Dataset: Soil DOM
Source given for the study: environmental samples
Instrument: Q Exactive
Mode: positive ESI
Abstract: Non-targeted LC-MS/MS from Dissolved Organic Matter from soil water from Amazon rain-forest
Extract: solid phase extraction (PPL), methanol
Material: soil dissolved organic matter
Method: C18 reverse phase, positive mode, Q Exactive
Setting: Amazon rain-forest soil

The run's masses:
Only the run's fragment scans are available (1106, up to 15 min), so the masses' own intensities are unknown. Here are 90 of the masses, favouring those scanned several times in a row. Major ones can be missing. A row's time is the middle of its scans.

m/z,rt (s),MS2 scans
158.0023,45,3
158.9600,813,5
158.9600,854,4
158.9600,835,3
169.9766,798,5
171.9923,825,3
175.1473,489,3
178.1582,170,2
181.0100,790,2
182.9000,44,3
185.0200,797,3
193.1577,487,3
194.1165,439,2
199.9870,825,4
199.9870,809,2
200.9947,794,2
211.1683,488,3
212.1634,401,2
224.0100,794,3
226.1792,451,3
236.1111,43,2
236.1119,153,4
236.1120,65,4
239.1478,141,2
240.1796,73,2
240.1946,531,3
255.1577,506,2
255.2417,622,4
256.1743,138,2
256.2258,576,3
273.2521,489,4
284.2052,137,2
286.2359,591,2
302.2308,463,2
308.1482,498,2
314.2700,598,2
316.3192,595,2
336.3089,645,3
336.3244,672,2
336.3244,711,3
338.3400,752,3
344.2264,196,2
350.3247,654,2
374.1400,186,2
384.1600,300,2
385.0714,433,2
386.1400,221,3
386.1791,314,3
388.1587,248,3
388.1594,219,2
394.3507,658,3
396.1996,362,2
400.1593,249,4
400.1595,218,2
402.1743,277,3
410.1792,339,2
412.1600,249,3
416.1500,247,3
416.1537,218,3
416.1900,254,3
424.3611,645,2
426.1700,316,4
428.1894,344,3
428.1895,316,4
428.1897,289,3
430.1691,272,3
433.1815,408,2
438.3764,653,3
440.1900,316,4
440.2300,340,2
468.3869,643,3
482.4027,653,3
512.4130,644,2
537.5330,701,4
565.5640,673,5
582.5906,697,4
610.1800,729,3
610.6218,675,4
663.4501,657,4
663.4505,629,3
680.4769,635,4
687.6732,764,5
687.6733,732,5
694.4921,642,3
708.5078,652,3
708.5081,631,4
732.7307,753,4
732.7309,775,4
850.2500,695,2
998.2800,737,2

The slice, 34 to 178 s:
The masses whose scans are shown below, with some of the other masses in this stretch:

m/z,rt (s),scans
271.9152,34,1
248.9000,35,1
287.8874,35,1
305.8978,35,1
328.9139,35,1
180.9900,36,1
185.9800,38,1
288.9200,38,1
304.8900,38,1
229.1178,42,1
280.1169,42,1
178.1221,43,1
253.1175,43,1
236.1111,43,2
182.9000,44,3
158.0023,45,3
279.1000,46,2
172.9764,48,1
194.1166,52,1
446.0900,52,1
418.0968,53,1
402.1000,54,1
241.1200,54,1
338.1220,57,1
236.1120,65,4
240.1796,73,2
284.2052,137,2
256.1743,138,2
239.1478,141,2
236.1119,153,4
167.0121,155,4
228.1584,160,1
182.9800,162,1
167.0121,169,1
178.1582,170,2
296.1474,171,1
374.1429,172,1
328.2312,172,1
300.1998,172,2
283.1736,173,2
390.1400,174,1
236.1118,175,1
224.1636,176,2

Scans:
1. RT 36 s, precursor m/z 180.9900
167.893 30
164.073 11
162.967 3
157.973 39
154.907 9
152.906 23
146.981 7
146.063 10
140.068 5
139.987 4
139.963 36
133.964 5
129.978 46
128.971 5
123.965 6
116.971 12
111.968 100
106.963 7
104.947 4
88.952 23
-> Likely inorganic or metal-containing ion.

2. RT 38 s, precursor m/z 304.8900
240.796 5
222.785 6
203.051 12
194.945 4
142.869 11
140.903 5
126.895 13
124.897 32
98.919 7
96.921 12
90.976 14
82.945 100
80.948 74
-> Likely inorganic or metal-containing ion.

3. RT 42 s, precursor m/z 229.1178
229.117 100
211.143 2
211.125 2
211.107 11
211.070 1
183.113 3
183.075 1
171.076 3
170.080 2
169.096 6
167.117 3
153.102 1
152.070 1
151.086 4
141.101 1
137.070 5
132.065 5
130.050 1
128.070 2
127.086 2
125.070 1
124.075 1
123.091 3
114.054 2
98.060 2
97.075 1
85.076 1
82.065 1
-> Tentative composition C10H17N2O4+.
Assigned peaks:
- 229.117 precursor
- 211.107 C10H15N2O3+
- 183.113 C9H15N2O2+
- 183.075 C8H11N2O3+
- 171.076 C7H11N2O3+
- 170.080 C8H12NO3+
- 169.096 C8H13N2O2+
- 167.117 C9H15N2O+
- 153.102 C8H13N2O+
- 152.070 C8H10NO2+
- 151.086 C8H11N2O+
- 141.101 C7H13N2O+
- 137.070 C7H9N2O+
- 132.065 C5H10NO3+
- 130.050 C5H8NO3+
- 128.070 C6H10NO2+
- 127.086 C6H11N2O+
- 125.070 C6H9N2O+
- 124.075 C7H10NO+
- 123.091 C7H11N2+
- 114.054 C5H8NO2+
- 98.060 C5H8NO+
- 97.075 C5H9N2+
- 85.076 C4H9N2+
- 82.065 C5H8N+
Candidates, with the chance of each:
- 2,4-diacetamido-2,4,6-trideoxy-altrose, CC(=O)NC1C(C)OC(O)C(NC(C)=O)C1O as [M+H-H2O]+ (14%)
- Ophiocoramide, COC(C)C1NC(=O)C2(O)CCCN2C1=O as [M+H]+ (4%)
- other (82%)

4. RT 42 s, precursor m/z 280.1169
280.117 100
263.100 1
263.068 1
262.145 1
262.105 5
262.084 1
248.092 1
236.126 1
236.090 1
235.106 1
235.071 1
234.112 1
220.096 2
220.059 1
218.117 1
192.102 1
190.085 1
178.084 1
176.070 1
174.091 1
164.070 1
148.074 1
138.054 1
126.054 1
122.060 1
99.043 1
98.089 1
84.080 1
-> Composition C14H18NO5+; not identified further.
Assigned peaks:
- 280.117 precursor
- 248.092 C13H14NO4+
- 236.090 C12H14NO4+
- 234.112 C13H16NO3+
- 220.096 C12H14NO3+
- 220.059 C11H10NO4+
- 218.117 C13H16NO2+
- 192.102 C11H14NO2+
- 190.085 C11H12NO2+
- 176.070 C10H10NO2+
- 174.091 C11H12NO+
- 164.070 C9H10NO2+
- 148.074 C9H10NO+
- 138.054 C7H8NO2+
- 126.054 C6H8NO2+
- 122.060 C7H8NO+
- 99.043 C5H7O2+
- 84.080 C5H10N+

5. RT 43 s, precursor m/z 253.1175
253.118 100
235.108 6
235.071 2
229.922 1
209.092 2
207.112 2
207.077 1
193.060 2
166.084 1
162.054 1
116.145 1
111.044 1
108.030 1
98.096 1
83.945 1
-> Tentative composition C12H17N2O4+. This spectrum alone may not be enough to confirm it.

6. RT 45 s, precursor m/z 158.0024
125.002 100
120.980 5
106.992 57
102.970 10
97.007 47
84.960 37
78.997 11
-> Probably not a sample metabolite as such: calcium adduct ion, CaC6H4N3+.

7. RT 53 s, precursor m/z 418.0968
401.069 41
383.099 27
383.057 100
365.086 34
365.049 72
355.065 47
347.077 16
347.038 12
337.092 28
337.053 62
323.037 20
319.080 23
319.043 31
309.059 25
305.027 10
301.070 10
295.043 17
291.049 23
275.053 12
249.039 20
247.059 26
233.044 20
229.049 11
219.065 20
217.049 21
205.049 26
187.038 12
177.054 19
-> C16H20NO12+; most likely C16H16O12 as [M+NH4]+. No structure assigned.
Assigned peaks:
- 401.069 C16H17O12+
- 365.049 C16H13O10+
- 355.065 C15H15O10+
- 347.038 C16H11O9+
- 337.053 C15H13O9+
- 323.037 C14H11O9+
- 319.043 C15H11O8+
- 309.059 C14H13O8+
- 295.043 C13H11O8+
- 291.049 C14H11O7+
- 275.053 C14H11O6+
- 249.039 C12H9O6+
- 247.059 C13H11O5+
- 233.044 C12H9O5+
- 229.049 C13H9O4+
- 219.065 C12H11O4+
- 217.049 C12H9O4+
- 205.049 C11H9O4+
- 187.038 C11H7O3+
- 177.054 C10H9O3+

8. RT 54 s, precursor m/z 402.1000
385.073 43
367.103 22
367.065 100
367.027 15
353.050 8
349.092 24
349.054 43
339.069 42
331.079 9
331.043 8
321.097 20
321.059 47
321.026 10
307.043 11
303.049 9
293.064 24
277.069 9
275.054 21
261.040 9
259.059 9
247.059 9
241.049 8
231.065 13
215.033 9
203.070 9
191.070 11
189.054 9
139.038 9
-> C16H20NO11+; most likely C16H16O11 as [M+NH4]+. No structure assigned.
Assigned peaks:
- 367.065 C16H15O10+
- 349.054 C16H13O9+
- 339.069 C15H15O9+
- 331.043 C16H11O8+
- 321.059 C15H13O8+
- 307.043 C14H11O8+
- 303.049 C15H11O7+
- 293.064 C14H13O7+
- 277.069 C14H13O6+
- 275.054 C14H11O6+
- 259.059 C14H11O5+
- 247.059 C13H11O5+
- 241.049 C14H9O4+
- 231.065 C13H11O4+
- 215.033 C12H7O4+
- 203.070 C12H11O3+
- 191.070 C11H11O3+
- 189.054 C11H9O3+
- 139.038 C7H7O3+

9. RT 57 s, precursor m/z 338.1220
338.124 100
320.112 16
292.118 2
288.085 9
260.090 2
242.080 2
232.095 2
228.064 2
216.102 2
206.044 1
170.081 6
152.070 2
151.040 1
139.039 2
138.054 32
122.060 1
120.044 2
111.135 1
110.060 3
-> Composition C16H20NO7+; not identified further.
Assigned peaks:
- 338.124 precursor
- 320.112 C16H18NO6+
- 288.085 C15H14NO5+
- 260.090 C14H14NO4+
- 242.080 C14H12NO3+
- 232.095 C13H14NO3+
- 228.064 C13H10NO3+
- 216.102 C13H14NO2+
- 206.044 C10H8NO4+
- 170.081 C8H12NO3+
- 152.070 C8H10NO2+
- 139.039 C7H7O3+
- 138.054 C7H8NO2+
- 120.044 C7H6NO+
- 110.060 C6H8NO+

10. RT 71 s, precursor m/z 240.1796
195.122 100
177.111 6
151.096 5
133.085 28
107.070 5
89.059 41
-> C10H26NO5+; most likely C10H22O5 as [M+NH4]+. No structure assigned.
Assigned peaks:
- 195.122 C8H19O5+
- 177.111 C8H17O4+
- 151.096 C6H15O4+
- 107.070 C4H11O3+
- 89.059 C4H9O2+
Candidates for C10H22O5 [M+NH4]+, with the chance of each:
- 3,6,9,12-Tetraoxatetradecan-1-ol, CCOCCOCCOCCOCCO (43%)
- other (57%)

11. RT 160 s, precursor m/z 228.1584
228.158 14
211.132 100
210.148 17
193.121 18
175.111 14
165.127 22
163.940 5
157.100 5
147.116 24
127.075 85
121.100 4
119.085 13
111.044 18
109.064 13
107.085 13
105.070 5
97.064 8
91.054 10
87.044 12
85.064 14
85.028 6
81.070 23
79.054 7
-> Composition C12H22NO3+; not identified further.
Assigned peaks:
- 228.158 precursor
- 211.132 C12H19O3+
- 210.148 C12H20NO2+
- 193.121 C12H17O2+
- 175.111 C12H15O+
- 165.127 C11H17O+
- 157.100 C12H13+
- 147.116 C11H15+
- 127.075 C7H11O2+
- 121.100 C9H13+
- 119.085 C9H11+
- 111.044 C6H7O2+
- 109.064 C7H9O+
- 107.085 C8H11+
- 105.070 C8H9+
- 97.064 C6H9O+
- 91.054 C7H7+
- 87.044 C4H7O2+
- 85.064 C5H9O+
- 85.028 C4H5O2+
- 81.070 C6H9+
- 79.054 C6H7+

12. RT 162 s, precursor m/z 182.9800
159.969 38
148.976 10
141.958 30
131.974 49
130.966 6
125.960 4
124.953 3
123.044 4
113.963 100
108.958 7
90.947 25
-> Likely inorganic or metal-containing ion.

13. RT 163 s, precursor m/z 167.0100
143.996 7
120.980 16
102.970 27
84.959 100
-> Probably not a sample metabolite as such: calcium adduct ion, CaC3H8N2O2Na+.

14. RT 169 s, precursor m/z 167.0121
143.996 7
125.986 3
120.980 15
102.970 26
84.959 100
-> Likely inorganic or metal-containing ion.

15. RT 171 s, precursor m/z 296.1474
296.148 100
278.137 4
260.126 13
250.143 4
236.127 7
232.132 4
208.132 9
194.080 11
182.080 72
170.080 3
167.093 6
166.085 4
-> Composition C15H22NO5+; not identified further.
Assigned peaks:
- 296.148 precursor
- 278.137 C15H20NO4+
- 260.126 C15H18NO3+
- 250.143 C14H20NO3+
- 236.127 C13H18NO3+
- 232.132 C14H18NO2+
- 208.132 C12H18NO2+
- 194.080 C10H12NO3+
- 182.080 C9H12NO3+
- 170.080 C8H12NO3+
- 166.085 C9H12NO2+

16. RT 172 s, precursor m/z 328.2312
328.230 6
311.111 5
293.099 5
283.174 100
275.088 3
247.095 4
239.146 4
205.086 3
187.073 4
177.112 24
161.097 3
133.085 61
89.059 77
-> Tentatively CCOCCOCCOCCOCCOCCOCCO (C14H30O7, [M+NH4]+). Likely class: Organooxygen compounds.
Assigned peaks:
- 328.230 precursor
- 283.174 C12H27O7+
- 177.112 C8H17O4+
- 133.085 C6H13O3+
- 89.059 C4H9O2+
Candidates for C14H30O7 [M+NH4]+, with the chance of each:
- CCOCCOCCOCCOCCOCCOCCO (62%)
- other (38%)

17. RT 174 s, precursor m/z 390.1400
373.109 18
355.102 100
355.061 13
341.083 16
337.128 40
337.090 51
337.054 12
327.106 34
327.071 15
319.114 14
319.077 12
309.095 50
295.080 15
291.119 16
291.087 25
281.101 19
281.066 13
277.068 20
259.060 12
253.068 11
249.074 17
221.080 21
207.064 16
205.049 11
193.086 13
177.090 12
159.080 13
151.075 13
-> Precursor loses H2O + NH3 to 355.102. Fragments with one fitting formula: 151.075 C9H11O2+. No formula scored well. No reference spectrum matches.

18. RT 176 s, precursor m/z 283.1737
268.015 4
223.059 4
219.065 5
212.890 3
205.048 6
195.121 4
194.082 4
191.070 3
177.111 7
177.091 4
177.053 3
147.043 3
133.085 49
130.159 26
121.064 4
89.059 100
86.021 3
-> [M+H]+ of C12H26O7, probably Hexaethylene glycol, OCCOCCOCCOCCOCCOCCO. Likely class: Organooxygen compounds.
Assigned peaks:
- 177.111 C8H17O4+ (piece *CCOCCOCCOCCO)
- 133.085 C6H13O3+ (piece *CCOCCOCCO)
- 121.064 C8H9O+
- 89.059 C4H9O2+ (piece *CCOCCO)
Candidates for C12H26O7 [M+H]+, with the chance of each:
- Hexaethylene glycol, OCCOCCOCCOCCOCCOCCO (79%)
- other (21%)

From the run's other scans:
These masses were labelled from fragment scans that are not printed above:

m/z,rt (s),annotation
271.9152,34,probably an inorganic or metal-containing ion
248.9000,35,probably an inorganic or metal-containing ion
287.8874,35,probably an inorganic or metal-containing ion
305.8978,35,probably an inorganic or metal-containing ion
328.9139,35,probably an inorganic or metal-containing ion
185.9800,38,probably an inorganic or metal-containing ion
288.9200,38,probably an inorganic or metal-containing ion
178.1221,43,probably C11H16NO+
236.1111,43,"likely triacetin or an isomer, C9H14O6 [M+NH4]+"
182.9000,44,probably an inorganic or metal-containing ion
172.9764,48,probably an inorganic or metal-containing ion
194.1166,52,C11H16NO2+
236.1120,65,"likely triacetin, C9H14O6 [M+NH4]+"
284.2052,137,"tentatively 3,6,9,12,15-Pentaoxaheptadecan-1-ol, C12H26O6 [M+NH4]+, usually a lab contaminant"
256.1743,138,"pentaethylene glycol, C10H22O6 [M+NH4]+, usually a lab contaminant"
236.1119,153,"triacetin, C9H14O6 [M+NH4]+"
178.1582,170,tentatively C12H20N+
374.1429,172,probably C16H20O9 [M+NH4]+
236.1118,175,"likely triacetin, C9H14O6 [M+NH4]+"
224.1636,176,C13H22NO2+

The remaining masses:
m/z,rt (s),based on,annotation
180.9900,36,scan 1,probably an inorganic or metal-containing ion
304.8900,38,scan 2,probably an inorganic or metal-containing ion
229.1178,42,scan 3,tentatively C10H17N2O4+
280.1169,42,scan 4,C14H18NO5+
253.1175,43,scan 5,tentatively C12H17N2O4+
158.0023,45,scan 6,probably a calcium adduct ion
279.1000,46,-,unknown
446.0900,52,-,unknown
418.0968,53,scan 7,probably C16H16O12 [M+NH4]+
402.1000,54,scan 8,probably C16H16O11 [M+NH4]+
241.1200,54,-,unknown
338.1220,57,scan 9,C16H20NO7+
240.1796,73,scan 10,probably C10H22O5 [M+NH4]+
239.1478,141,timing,"probably [M+H]+ of the molecule that gives 256.1743 (pentaethylene glycol), usually a lab contaminant"
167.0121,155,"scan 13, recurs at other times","probably a calcium adduct ion (perhaps background, or a peak's tail)"
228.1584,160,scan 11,C12H22NO3+
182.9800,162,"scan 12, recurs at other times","probably an inorganic or metal-containing ion (perhaps background, or a peak's tail)"
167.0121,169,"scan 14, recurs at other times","probably an inorganic or metal-containing ion (perhaps background, or a peak's tail)"
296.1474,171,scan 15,C15H22NO5+
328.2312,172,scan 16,"tentatively CCOCCOCCOCCOCCOCCOCCO, C14H30O7 [M+NH4]+, usually a lab contaminant"
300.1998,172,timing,"probably [M+NH4]+ of the molecule that gives 283.1736 (likely Hexaethylene glycol), usually a lab contaminant"
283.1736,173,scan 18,"likely Hexaethylene glycol, C12H26O7 [M+H]+, usually a lab contaminant"
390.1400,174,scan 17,unknown

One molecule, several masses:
- At 138 s, 2 masses probably come from one molecule, pentaethylene glycol (C10H22O6), usually a lab contaminant: 256.1743 [M+NH4]+ and 239.1478 [M+H]+.
- At 173 s, 2 masses probably come from one molecule, likely Hexaethylene glycol (C12H26O7), usually a lab contaminant: 283.1736 [M+H]+ and 300.1998 [M+NH4]+.